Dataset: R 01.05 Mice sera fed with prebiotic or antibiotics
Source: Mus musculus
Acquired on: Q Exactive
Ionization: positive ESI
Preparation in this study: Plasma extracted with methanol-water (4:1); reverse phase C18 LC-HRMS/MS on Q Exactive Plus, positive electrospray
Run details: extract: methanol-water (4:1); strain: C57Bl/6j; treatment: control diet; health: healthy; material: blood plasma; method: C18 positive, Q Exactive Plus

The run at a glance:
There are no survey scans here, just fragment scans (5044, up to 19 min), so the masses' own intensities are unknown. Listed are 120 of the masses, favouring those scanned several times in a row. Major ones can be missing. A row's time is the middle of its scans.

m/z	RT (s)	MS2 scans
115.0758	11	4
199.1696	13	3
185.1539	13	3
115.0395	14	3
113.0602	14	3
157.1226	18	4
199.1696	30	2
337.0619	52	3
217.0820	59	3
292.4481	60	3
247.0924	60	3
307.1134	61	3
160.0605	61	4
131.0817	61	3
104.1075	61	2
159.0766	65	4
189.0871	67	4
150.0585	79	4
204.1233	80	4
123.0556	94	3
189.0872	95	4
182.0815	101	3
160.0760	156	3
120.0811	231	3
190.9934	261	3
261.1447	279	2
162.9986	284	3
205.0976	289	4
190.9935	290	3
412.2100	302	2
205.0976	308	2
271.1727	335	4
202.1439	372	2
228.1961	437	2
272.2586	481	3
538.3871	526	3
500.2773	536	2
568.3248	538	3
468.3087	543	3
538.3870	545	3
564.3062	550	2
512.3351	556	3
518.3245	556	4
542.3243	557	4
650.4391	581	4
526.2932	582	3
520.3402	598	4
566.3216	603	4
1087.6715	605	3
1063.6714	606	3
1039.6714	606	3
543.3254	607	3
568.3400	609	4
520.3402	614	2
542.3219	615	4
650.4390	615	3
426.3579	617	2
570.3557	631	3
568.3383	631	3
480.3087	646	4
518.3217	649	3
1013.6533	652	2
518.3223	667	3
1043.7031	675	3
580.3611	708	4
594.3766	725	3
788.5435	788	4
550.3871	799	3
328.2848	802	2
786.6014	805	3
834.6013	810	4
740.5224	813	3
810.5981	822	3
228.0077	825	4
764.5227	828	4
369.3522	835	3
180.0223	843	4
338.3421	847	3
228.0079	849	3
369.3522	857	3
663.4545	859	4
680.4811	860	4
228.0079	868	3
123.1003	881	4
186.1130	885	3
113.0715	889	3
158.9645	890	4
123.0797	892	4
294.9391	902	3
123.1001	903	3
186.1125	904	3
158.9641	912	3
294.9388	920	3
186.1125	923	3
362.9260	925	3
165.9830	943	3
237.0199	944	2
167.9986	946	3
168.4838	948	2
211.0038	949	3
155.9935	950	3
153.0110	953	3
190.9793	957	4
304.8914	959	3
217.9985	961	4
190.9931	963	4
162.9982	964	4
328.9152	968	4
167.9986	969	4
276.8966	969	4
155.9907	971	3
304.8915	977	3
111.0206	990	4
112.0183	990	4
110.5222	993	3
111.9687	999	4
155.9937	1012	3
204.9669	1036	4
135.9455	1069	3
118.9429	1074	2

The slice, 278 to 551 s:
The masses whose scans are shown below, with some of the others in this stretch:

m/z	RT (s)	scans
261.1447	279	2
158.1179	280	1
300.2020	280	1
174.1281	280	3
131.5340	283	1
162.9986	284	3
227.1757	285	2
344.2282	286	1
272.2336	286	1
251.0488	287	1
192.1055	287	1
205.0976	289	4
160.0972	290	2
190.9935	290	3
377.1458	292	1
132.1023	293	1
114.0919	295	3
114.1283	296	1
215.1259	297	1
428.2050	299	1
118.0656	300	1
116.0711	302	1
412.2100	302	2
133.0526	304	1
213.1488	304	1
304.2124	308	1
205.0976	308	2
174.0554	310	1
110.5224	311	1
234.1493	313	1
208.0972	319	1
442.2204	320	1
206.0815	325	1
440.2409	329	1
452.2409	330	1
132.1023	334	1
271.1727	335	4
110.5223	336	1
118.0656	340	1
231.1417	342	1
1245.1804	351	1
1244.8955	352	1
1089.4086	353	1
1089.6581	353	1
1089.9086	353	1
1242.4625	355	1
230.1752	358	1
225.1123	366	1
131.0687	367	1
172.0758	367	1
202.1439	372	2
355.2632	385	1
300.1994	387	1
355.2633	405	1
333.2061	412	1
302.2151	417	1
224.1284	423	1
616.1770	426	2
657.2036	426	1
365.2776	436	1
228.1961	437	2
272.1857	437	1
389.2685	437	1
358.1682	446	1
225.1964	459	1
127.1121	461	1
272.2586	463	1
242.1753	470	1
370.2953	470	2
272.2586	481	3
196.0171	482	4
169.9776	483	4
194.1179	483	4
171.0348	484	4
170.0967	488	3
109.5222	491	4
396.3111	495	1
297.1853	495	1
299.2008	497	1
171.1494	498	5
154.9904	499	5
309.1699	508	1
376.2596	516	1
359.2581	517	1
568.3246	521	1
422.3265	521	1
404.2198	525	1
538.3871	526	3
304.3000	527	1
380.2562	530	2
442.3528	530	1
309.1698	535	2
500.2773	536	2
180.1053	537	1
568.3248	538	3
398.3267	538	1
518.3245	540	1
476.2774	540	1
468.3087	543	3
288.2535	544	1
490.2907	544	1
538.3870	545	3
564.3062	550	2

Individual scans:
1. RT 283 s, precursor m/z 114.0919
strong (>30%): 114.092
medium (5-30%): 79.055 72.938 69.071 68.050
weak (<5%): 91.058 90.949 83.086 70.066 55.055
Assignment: Ion C6H12NO+, likely [M+H]+ of C6H11NO; structure open.
Peaks: 55.055 = C4H7+ loss of C2H5NO; 68.050 = C4H6N+ loss of C2H6O; 69.071 = C5H9+ loss of CH3NO; 70.066 = C4H8N+ loss of C2H4O; 79.055 = C6H7+ loss of H2O + NH3; 114.092 = precursor
Possible structures for C6H11NO [M+H]+ (probability): Caprolactam, OC1=NCCCCC1 (0.45); something else (0.55)

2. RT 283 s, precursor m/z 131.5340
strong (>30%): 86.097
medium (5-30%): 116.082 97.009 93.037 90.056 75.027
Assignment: No annotation.

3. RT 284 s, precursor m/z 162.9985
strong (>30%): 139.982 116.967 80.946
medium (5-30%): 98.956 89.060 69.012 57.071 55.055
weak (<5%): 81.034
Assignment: Likely inorganic or metal-containing ion.

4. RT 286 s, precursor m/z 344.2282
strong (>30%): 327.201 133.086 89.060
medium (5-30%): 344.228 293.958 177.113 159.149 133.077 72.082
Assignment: [M+NH4]+ of C14H30O8: heptaethylene glycol, OCCOCCOCCOCCOCCOCCOCCO. Class: Organooxygen compounds.
Peaks: 89.060 = C4H9O2+ (*CCOCCO); 133.086 = C6H13O3+ (*CCOCCOCCO); 177.113 = C8H17O4+ (*CCOCCOCCOCCO); 344.228 = precursor
Possible structures for C14H30O8 [M+NH4]+ (probability): heptaethylene glycol, OCCOCCOCCOCCOCCOCCOCCO (0.93); something else (0.07)

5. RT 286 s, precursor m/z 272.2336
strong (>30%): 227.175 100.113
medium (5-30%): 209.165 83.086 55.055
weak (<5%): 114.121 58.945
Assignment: Unassigned.

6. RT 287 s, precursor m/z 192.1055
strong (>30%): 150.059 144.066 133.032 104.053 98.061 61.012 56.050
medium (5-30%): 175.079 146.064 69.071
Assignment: Ion C8H18NO2S+, likely [M+H]+ of C8H17NO2S; structure open. Class: Carboxylic acids and derivatives.
Peaks: 56.050 = C3H6N+; 61.012 = C2H5S+; 69.071 = C5H9+; 98.061 = C5H8NO+; 104.053 = C4H10NS+ loss of C4H8O2; 133.032 = C5H9O2S+ loss of C3H9N; 146.064 = C6H12NOS+ loss of C2H6O; 150.059 = C5H12NO2S+ loss of C3H6; 175.079 = C8H15O2S+ loss of NH3

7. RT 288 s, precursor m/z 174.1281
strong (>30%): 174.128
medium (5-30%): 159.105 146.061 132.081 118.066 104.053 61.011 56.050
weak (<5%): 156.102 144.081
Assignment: Ion C12H16N+, likely [M+H]+ of C12H15N; structure open.
Peaks: 56.050 = C3H6N+; 118.066 = C8H8N+ loss of C4H8; 132.081 = C9H10N+ loss of C3H6; 144.081 = C10H10N+ loss of C2H6; 159.105 = C11H13N+•; 174.128 = precursor
Possible structures for C12H15N [M+H]+ (probability): 2,2,4-Trimethyl-1,2-dihydroquinoline, CC1=CC(C)(C)Nc2ccccc21 (0.23); something else (0.77)

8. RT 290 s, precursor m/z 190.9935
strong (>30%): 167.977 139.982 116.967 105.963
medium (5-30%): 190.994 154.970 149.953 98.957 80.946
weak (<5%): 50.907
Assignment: Likely inorganic or metal-containing ion.

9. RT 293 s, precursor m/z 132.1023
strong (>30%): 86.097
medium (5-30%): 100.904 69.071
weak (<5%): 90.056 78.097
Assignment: [M+H]+ of C6H13NO2; a weak lead is Leucine, CC(C)CC(N)C(=O)O or something close to it. Class: Carboxylic acids and derivatives.
Peaks: 69.071 = C5H9+ loss of CH5NO2; 86.097 = C5H12N+ loss of CH2O2; 90.056 = C3H8NO2+ loss of C3H6
Possible structures for C6H13NO2 [M+H]+ (probability): Leucine, CC(C)CC(N)C(=O)O (0.27); Isoleucine, CCC(C)C(N)C(=O)O (0.10); something else (0.63)

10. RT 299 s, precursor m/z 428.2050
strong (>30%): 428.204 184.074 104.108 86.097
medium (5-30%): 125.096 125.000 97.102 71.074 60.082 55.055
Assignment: Probably LPC 9:1;O2, C17H34NO9P, as [M+H]+.
Peaks: 55.055 = C4H7+; 60.082 = C3H10N+; 86.097 = C5H12N+; 97.102 = C7H13+; 104.108 = C5H14NO+; 125.000 = C2H6O4P+; 125.096 = C8H13O+; 184.074 = C5H15NO4P+; 428.204 = precursor

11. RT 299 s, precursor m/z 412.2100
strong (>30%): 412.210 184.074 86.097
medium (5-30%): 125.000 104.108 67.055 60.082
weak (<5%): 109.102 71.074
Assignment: Tentatively the lipid LPC 9:1;O (C17H34NO8P, [M+H]+).
Peaks: 60.082 = C3H10N+; 67.055 = C5H7+; 86.097 = C5H12N+; 104.108 = C5H14NO+; 125.000 = C2H6O4P+; 184.074 = C5H15NO4P+; 412.210 = precursor

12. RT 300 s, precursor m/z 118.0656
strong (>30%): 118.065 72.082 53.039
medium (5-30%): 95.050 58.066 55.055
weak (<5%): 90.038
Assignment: Tentative composition C8H8N+. Some main peaks are unassigned, so the spectrum may be mixed.

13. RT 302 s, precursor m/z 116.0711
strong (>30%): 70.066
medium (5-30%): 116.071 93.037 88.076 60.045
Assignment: [M+H]+ of C5H9NO2; best candidate, uncertain: Proline, O=C(O)C1CCCN1.
Peaks: 60.045 = C2H6NO+ loss of C3H4O; 70.066 = C4H8N+ loss of CH2O2; 88.076 = C4H10NO+ loss of CO; 116.071 = precursor
Possible structures for C5H9NO2 [M+H]+ (probability): Proline, O=C(O)C1CCCN1 (0.62); something else (0.38)

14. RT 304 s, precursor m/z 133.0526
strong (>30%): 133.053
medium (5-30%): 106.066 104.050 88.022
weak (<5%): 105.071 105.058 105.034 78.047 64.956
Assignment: Neutral losses: CO to 105.058.

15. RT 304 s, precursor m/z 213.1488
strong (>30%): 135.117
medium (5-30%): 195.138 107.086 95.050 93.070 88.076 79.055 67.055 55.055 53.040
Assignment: [M+H]+ of C12H20O3; best candidate, uncertain: Dihydrojasmonic Acid, CCCCCC1C(=O)CCC1CC(=O)O.
Peaks: 53.040 = C4H5+; 55.055 = C4H7+; 67.055 = C5H7+; 79.055 = C6H7+; 93.070 = C7H9+; 95.050 = C6H7O+; 107.086 = C8H11+; 135.117 = C10H15+ loss of C2H6O3; 195.138 = C12H19O2+ loss of H2O
Possible structures for C12H20O3 [M+H]+ (probability): Dihydrojasmonic Acid, CCCCCC1C(=O)CCC1CC(=O)O (0.56); CCC=CCC1CCC(O)C1CC(=O)O (0.03); something else (0.41)

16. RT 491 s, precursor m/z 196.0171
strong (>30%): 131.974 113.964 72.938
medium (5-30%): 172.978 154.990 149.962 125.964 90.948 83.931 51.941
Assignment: Likely inorganic or metal-containing ion.

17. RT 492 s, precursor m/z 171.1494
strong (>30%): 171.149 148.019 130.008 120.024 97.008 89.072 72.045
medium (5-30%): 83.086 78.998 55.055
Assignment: Ion C9H19N2O+, likely [M+H]+ of C9H18N2O; structure open.
Peaks: 55.055 = C4H7+; 72.045 = C3H6NO+ loss of C6H13N; 83.086 = C6H11+ loss of C3H8N2O; 89.072 = C3H9N2O+ loss of C6H10; 171.149 = precursor
Possible structures for C9H18N2O [M+H]+ (probability): 3-Cyclohexyl-1,1-dimethylurea, CN(C)C(=O)NC1CCCCC1 (0.43); something else (0.57)

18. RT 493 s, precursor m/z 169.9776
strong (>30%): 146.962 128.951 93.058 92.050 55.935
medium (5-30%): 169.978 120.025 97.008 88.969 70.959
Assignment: Likely inorganic or metal-containing ion.

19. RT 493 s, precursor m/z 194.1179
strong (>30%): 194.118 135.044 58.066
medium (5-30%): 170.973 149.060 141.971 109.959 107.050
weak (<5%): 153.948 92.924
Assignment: [M]+ of C11H16NO2; best candidate, uncertain: (4-carboxyphenyl)methyl-trimethylazanium, C[N+](C)(C)Cc1ccc(C(=O)O)cc1.
Peaks: 58.066 = C3H8N+; 107.050 = C7H7O+ loss of C4H9NO; 135.044 = C8H7O2+ loss of C3H9N; 149.060 = C9H9O2+ loss of C2H7N; 194.118 = precursor
Possible structures for C11H16NO2 [M]+ (probability): (4-carboxyphenyl)methyl-trimethylazanium, C[N+](C)(C)Cc1ccc(C(=O)O)cc1 (0.55); (3-carboxyphenyl)methyl-trimethylazanium, C[N+](C)(C)Cc1cccc(C(=O)O)c1 (0.06); something else (0.39)

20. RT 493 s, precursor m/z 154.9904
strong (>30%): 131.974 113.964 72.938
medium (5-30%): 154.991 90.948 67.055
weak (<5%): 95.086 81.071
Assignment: Likely inorganic or metal-containing ion.

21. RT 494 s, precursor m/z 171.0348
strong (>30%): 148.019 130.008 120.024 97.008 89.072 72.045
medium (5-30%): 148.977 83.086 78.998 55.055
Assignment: Not annotated.

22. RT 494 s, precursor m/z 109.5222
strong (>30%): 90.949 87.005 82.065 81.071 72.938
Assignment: Likely inorganic or metal-containing ion. This scan alone may not settle the call.

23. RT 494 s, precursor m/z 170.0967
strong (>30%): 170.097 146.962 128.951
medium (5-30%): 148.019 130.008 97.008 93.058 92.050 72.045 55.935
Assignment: Tentative composition C12H12N+. Some main peaks are unassigned, so the spectrum may be mixed.

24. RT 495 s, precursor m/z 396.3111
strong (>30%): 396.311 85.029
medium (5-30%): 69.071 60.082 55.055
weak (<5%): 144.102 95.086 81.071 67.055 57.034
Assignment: Ion formula C23H42NO4+; adduct and structure open. Class: Fatty Acyls.
Peaks: 55.055 = C4H7+; 57.034 = C3H5O+; 60.082 = C3H10N+; 69.071 = C5H9+; 81.071 = C6H9+; 85.029 = C4H5O2+; 396.311 = precursor

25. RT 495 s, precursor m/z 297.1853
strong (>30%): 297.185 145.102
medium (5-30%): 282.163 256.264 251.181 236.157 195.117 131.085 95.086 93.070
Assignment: Ion formula C20H25O2+; adduct and structure open. Class: Prenol lipids.
Peaks: 93.070 = C7H9+; 95.086 = C7H11+; 131.085 = C10H11+; 145.102 = C11H13+; 236.157 = C18H20+•; 251.181 = C19H23+ loss of CH2O2; 282.163 = C19H22O2+•; 297.185 = precursor

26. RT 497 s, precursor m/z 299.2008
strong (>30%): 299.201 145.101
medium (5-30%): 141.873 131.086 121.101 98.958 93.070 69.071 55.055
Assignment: Ion formula C20H27O2+; adduct and structure open.
Peaks: 55.055 = C4H7+; 69.071 = C5H9+; 93.070 = C7H9+; 121.101 = C9H13+; 131.086 = C10H11+; 145.101 = C11H13+; 299.201 = precursor

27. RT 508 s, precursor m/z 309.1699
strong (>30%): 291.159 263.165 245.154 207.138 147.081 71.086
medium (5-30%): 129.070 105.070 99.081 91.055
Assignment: Ion formula C17H25O5+; adduct and structure open.
Peaks: 71.086 = C5H11+; 91.055 = C7H7+; 99.081 = C6H11O+; 105.070 = C8H9+; 129.070 = C10H9+; 147.081 = C10H11O+; 207.138 = C13H19O2+; 245.154 = C16H21O2+ loss of CH2O2 + H2O; 263.165 = C16H23O3+ loss of CH2O2; 291.159 = C17H23O4+ loss of H2O

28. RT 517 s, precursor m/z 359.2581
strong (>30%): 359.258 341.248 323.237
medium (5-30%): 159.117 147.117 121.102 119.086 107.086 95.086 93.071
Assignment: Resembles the [M+H-H2O]+ spectrum of Deoxycholic acid (CC(CCC(=O)O)C1CCC2C3CCC4CC(O)CCC4(C)C3CC(O)C12C, m/z 375.2894); the precursor differs by -CH4. Ion formula C23H35O3+. The link is tentative.
Peaks: 93.071 = C7H9+; 95.086 = C7H11+; 107.086 = C8H11+; 119.086 = C9H11+; 121.102 = C9H13+; 147.117 = C11H15+; 159.117 = C12H15+; 323.237 = C23H31O+ loss of 2 H2O; 341.248 = C23H33O2+ loss of H2O; 359.258 = precursor

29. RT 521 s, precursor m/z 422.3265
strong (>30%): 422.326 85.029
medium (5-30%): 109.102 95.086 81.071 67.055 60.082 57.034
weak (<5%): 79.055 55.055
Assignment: Ion formula C25H44NO4+; adduct and structure open. Class: Fatty Acyls.
Peaks: 55.055 = C4H7+; 57.034 = C3H5O+; 60.082 = C3H10N+; 67.055 = C5H7+; 79.055 = C6H7+; 81.071 = C6H9+; 85.029 = C4H5O2+; 95.086 = C7H11+; 109.102 = C8H13+; 422.326 = precursor

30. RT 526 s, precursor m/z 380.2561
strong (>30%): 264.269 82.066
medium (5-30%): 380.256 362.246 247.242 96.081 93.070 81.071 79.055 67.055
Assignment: C18H38NO5P, seen as [M+H]+: SPBP 18:1;O2. Class: sphingoid base phosphate.
Peaks: 67.055 = C5H7+; 79.055 = C6H7+; 81.071 = C6H9+; 82.066 = C5H8N+; 93.070 = C7H9+; 96.081 = C6H10N+; 380.256 = precursor

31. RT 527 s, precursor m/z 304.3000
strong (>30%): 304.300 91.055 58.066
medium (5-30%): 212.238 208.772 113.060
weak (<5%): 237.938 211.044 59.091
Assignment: Benzododecinium, CCCCCCCCCCCC[N+](C)(C)Cc1ccccc1 or a close isomer (C21H38N, [M]+). Class: Benzene and substituted derivatives.
Peaks: 58.066 = C3H8N+; 91.055 = C7H7+; 212.238 = C14H30N+ loss of C7H8; 304.300 = precursor

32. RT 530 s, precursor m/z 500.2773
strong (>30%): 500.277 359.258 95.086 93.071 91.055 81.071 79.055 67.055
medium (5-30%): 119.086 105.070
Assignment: Lipid: LPE 20:5 (C25H42NO7P, [M+H]+).
Peaks: 67.055 = C5H7+; 79.055 = C6H7+; 81.071 = C6H9+; 91.055 = C7H7+; 93.071 = C7H9+; 95.086 = C7H11+; 105.070 = C8H9+; 119.086 = C9H11+; 500.277 = precursor

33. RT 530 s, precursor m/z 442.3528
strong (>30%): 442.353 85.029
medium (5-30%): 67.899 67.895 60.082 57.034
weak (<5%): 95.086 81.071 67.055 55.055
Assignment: CAR 18:1;O, C25H47NO5, [M+H]+; acylcarnitine by its class-specific fragments. Only the carbons, unsaturation and extra oxygens of the chain are known.
Peaks: 55.055 = C4H7+; 57.034 = C3H5O+; 60.082 = C3H10N+; 67.055 = C5H7+; 85.029 = C4H5O2+; 95.086 = C7H11+; 442.353 = precursor

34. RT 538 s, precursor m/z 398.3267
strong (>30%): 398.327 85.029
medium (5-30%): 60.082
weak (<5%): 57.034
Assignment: Ion formula C23H44NO4+; adduct and structure open. Class: Fatty Acyls.
Peaks: 60.082 = C3H10N+; 85.029 = C4H5O2+; 398.327 = precursor

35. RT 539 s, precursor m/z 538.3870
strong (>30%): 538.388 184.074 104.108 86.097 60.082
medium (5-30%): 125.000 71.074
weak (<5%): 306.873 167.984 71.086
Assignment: Fragments are those of a lysophosphatidylcholine. Mass fits LPC 19:0, C27H56NO7P, as [M+H]+.
Peaks: 60.082 = C3H10N+; 71.086 = C5H11+; 86.097 = C5H12N+; 104.108 = C5H14NO+; 125.000 = C2H6O4P+; 184.074 = C5H15NO4P+; 538.388 = precursor

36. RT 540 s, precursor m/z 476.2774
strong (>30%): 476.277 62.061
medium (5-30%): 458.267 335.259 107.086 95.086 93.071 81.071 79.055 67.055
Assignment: LPE 18:3, C23H42NO7P, [M+H]+; lysophosphatidylethanolamine by its class-specific fragments.
Peaks: 62.061 = C2H8NO+; 67.055 = C5H7+; 79.055 = C6H7+; 81.071 = C6H9+; 93.071 = C7H9+; 95.086 = C7H11+; 107.086 = C8H11+; 335.259 = C21H35O3+; 458.267 = C23H41NO6P+ loss of H2O; 476.277 = precursor

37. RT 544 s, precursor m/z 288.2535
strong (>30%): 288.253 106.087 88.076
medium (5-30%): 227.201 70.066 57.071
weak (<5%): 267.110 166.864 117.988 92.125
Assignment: [M+H]+ of Lauryl diethanolamide (C16H33NO3); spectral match. CCCCCCCCCCCC(=O)N(CCO)CCO The spectrum does not place double bonds or branches. (Lipids and lipid-like molecules > Fatty Acyls).
Peaks: 57.071 = C4H9+; 70.066 = C4H8N+; 88.076 = C4H10NO+; 106.087 = C4H12NO2+; 227.201 = C14H27O2+ loss of C2H7NO; 288.253 = precursor

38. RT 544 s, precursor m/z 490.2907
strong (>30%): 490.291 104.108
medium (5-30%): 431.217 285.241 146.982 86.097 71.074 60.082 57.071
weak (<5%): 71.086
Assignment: [M+Na]+ of C22H46NO7P. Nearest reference: LPC 14:0; the fit is partial. (lysophosphatidylcholine).
Peaks: 86.097 = C5H12N+; 104.108 = C5H14NO+; 146.982 = C2H5NaO4P+; 490.291 = precursor

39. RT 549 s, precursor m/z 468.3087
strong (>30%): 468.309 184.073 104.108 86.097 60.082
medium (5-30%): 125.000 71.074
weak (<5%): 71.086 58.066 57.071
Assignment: Comes out with scan 38, and the two masses fit one molecule, C22H46NO7P, as [M+Na]+ there and [M+H]+ here. Fragments are those of a lysophosphatidylcholine. Mass fits LPC 14:0, C22H46NO7P, as [M+H]+.
Peaks: 57.071 = C4H9+; 58.066 = C3H8N+; 60.082 = C3H10N+; 86.097 = C5H12N+; 104.108 = C5H14NO+; 125.000 = C2H6O4P+; 184.073 = C5H15NO4P+; 468.309 = precursor

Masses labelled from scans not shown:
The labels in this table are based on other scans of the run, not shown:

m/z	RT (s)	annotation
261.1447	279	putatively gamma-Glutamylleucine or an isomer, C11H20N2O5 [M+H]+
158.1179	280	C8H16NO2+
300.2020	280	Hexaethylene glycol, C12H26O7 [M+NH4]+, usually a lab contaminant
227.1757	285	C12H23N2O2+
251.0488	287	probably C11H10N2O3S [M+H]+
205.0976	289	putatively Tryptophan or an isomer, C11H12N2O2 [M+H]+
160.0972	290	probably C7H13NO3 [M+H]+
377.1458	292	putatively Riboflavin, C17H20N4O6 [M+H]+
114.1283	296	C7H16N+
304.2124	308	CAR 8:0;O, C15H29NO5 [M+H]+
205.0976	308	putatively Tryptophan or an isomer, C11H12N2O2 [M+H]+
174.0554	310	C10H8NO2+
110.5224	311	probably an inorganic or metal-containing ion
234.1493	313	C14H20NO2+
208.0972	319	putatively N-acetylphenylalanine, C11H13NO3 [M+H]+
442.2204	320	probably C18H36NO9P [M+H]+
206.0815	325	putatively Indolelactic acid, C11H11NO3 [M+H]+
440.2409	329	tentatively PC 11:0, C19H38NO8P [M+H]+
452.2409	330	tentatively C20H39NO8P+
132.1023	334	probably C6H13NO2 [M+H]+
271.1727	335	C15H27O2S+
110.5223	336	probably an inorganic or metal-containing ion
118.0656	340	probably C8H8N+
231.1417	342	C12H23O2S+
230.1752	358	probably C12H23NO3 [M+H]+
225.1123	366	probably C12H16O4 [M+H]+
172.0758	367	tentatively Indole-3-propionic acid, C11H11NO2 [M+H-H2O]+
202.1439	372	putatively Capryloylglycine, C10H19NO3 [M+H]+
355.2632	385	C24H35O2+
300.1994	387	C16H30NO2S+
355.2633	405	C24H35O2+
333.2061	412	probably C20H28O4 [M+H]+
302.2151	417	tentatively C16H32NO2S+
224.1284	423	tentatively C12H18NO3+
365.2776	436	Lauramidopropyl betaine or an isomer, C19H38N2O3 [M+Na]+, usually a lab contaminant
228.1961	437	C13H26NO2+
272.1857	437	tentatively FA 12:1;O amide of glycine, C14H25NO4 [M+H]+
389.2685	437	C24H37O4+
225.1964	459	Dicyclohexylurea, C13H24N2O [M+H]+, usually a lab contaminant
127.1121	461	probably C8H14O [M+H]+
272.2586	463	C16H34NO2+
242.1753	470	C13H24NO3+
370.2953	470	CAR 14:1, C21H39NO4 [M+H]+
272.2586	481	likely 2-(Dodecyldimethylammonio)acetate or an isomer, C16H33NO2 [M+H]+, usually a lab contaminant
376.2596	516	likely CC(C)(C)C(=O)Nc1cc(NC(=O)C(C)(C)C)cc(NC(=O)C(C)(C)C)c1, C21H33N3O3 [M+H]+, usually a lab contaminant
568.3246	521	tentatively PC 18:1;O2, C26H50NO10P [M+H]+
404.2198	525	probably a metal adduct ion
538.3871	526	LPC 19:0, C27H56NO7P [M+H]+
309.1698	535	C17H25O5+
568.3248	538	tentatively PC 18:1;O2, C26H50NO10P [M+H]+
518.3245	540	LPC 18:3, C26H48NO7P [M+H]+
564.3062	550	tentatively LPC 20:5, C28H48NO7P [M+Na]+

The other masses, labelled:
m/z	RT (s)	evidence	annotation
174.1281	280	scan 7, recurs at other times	probably C12H15N [M+H]+ (perhaps background, or a peak's tail)
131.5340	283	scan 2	unassigned
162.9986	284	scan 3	probably an inorganic or metal-containing ion
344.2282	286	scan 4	heptaethylene glycol, C14H30O8 [M+NH4]+, usually a lab contaminant
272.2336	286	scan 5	unassigned
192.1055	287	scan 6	probably C8H17NO2S [M+H]+
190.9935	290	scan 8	probably an inorganic or metal-containing ion
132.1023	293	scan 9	tentatively Leucine or an isomer, C6H13NO2 [M+H]+
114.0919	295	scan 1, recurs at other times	probably C6H11NO [M+H]+ (perhaps background, or a peak's tail)
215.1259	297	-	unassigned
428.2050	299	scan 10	likely LPC 9:1;O2, C17H34NO9P [M+H]+
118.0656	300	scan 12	tentatively C8H8N+ (the spectrum may be mixed)
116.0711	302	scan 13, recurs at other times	tentatively Proline, C5H9NO2 [M+H]+ (perhaps background, or a peak's tail)
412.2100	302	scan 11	tentatively LPC 9:1;O, C17H34NO8P [M+H]+
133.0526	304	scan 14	unassigned
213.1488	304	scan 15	tentatively Dihydrojasmonic Acid, C12H20O3 [M+H]+
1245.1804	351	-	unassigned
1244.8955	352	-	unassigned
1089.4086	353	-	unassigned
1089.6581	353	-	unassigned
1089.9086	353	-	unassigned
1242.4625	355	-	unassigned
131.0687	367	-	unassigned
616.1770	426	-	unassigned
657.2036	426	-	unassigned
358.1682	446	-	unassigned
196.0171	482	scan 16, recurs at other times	probably an inorganic or metal-containing ion (perhaps background, or a peak's tail)
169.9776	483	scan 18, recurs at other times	probably an inorganic or metal-containing ion (perhaps background, or a peak's tail)
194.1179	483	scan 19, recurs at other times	tentatively (4-carboxyphenyl)methyl-trimethylazanium, C11H16NO2 [M]+, usually a lab contaminant (perhaps background, or a peak's tail)
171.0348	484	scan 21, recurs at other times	unassigned (perhaps background, or a peak's tail)
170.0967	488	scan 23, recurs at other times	tentatively C12H12N+ (the spectrum may be mixed) (perhaps background, or a peak's tail)
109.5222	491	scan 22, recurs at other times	probably an inorganic or metal-containing ion (perhaps background, or a peak's tail)
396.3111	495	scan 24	C23H42NO4+
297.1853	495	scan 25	C20H25O2+
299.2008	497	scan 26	C20H27O2+
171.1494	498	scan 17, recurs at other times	probably C9H18N2O [M+H]+ (perhaps background, or a peak's tail)
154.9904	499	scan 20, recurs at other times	probably an inorganic or metal-containing ion (perhaps background, or a peak's tail)
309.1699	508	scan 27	C17H25O5+
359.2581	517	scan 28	C23H35O3+
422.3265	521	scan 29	C25H44NO4+
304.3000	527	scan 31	Benzododecinium or an isomer, C21H38N [M]+, usually a lab contaminant
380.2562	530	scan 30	putatively SPBP 18:1;O2, C18H38NO5P [M+H]+
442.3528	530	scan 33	CAR 18:1;O, C25H47NO5 [M+H]+
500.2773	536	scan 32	LPE 20:5, C25H42NO7P [M+H]+
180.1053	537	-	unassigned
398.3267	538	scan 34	C23H44NO4+
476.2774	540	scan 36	LPE 18:3, C23H42NO7P [M+H]+
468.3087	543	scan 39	LPC 14:0, C22H46NO7P [M+H]+
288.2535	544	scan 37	putatively Lauryl diethanolamide or an isomer, C16H33NO3 [M+H]+, usually a lab contaminant
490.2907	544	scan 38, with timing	probably [M+Na]+ of the molecule that gives 468.3087 (LPC 14:0)
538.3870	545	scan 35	LPC 19:0, C27H56NO7P [M+H]+

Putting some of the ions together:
- At 543 s, 2 masses probably come from one molecule, LPC 14:0 (C22H46NO7P): 468.3087 [M+H]+ and 490.2907 [M+Na]+.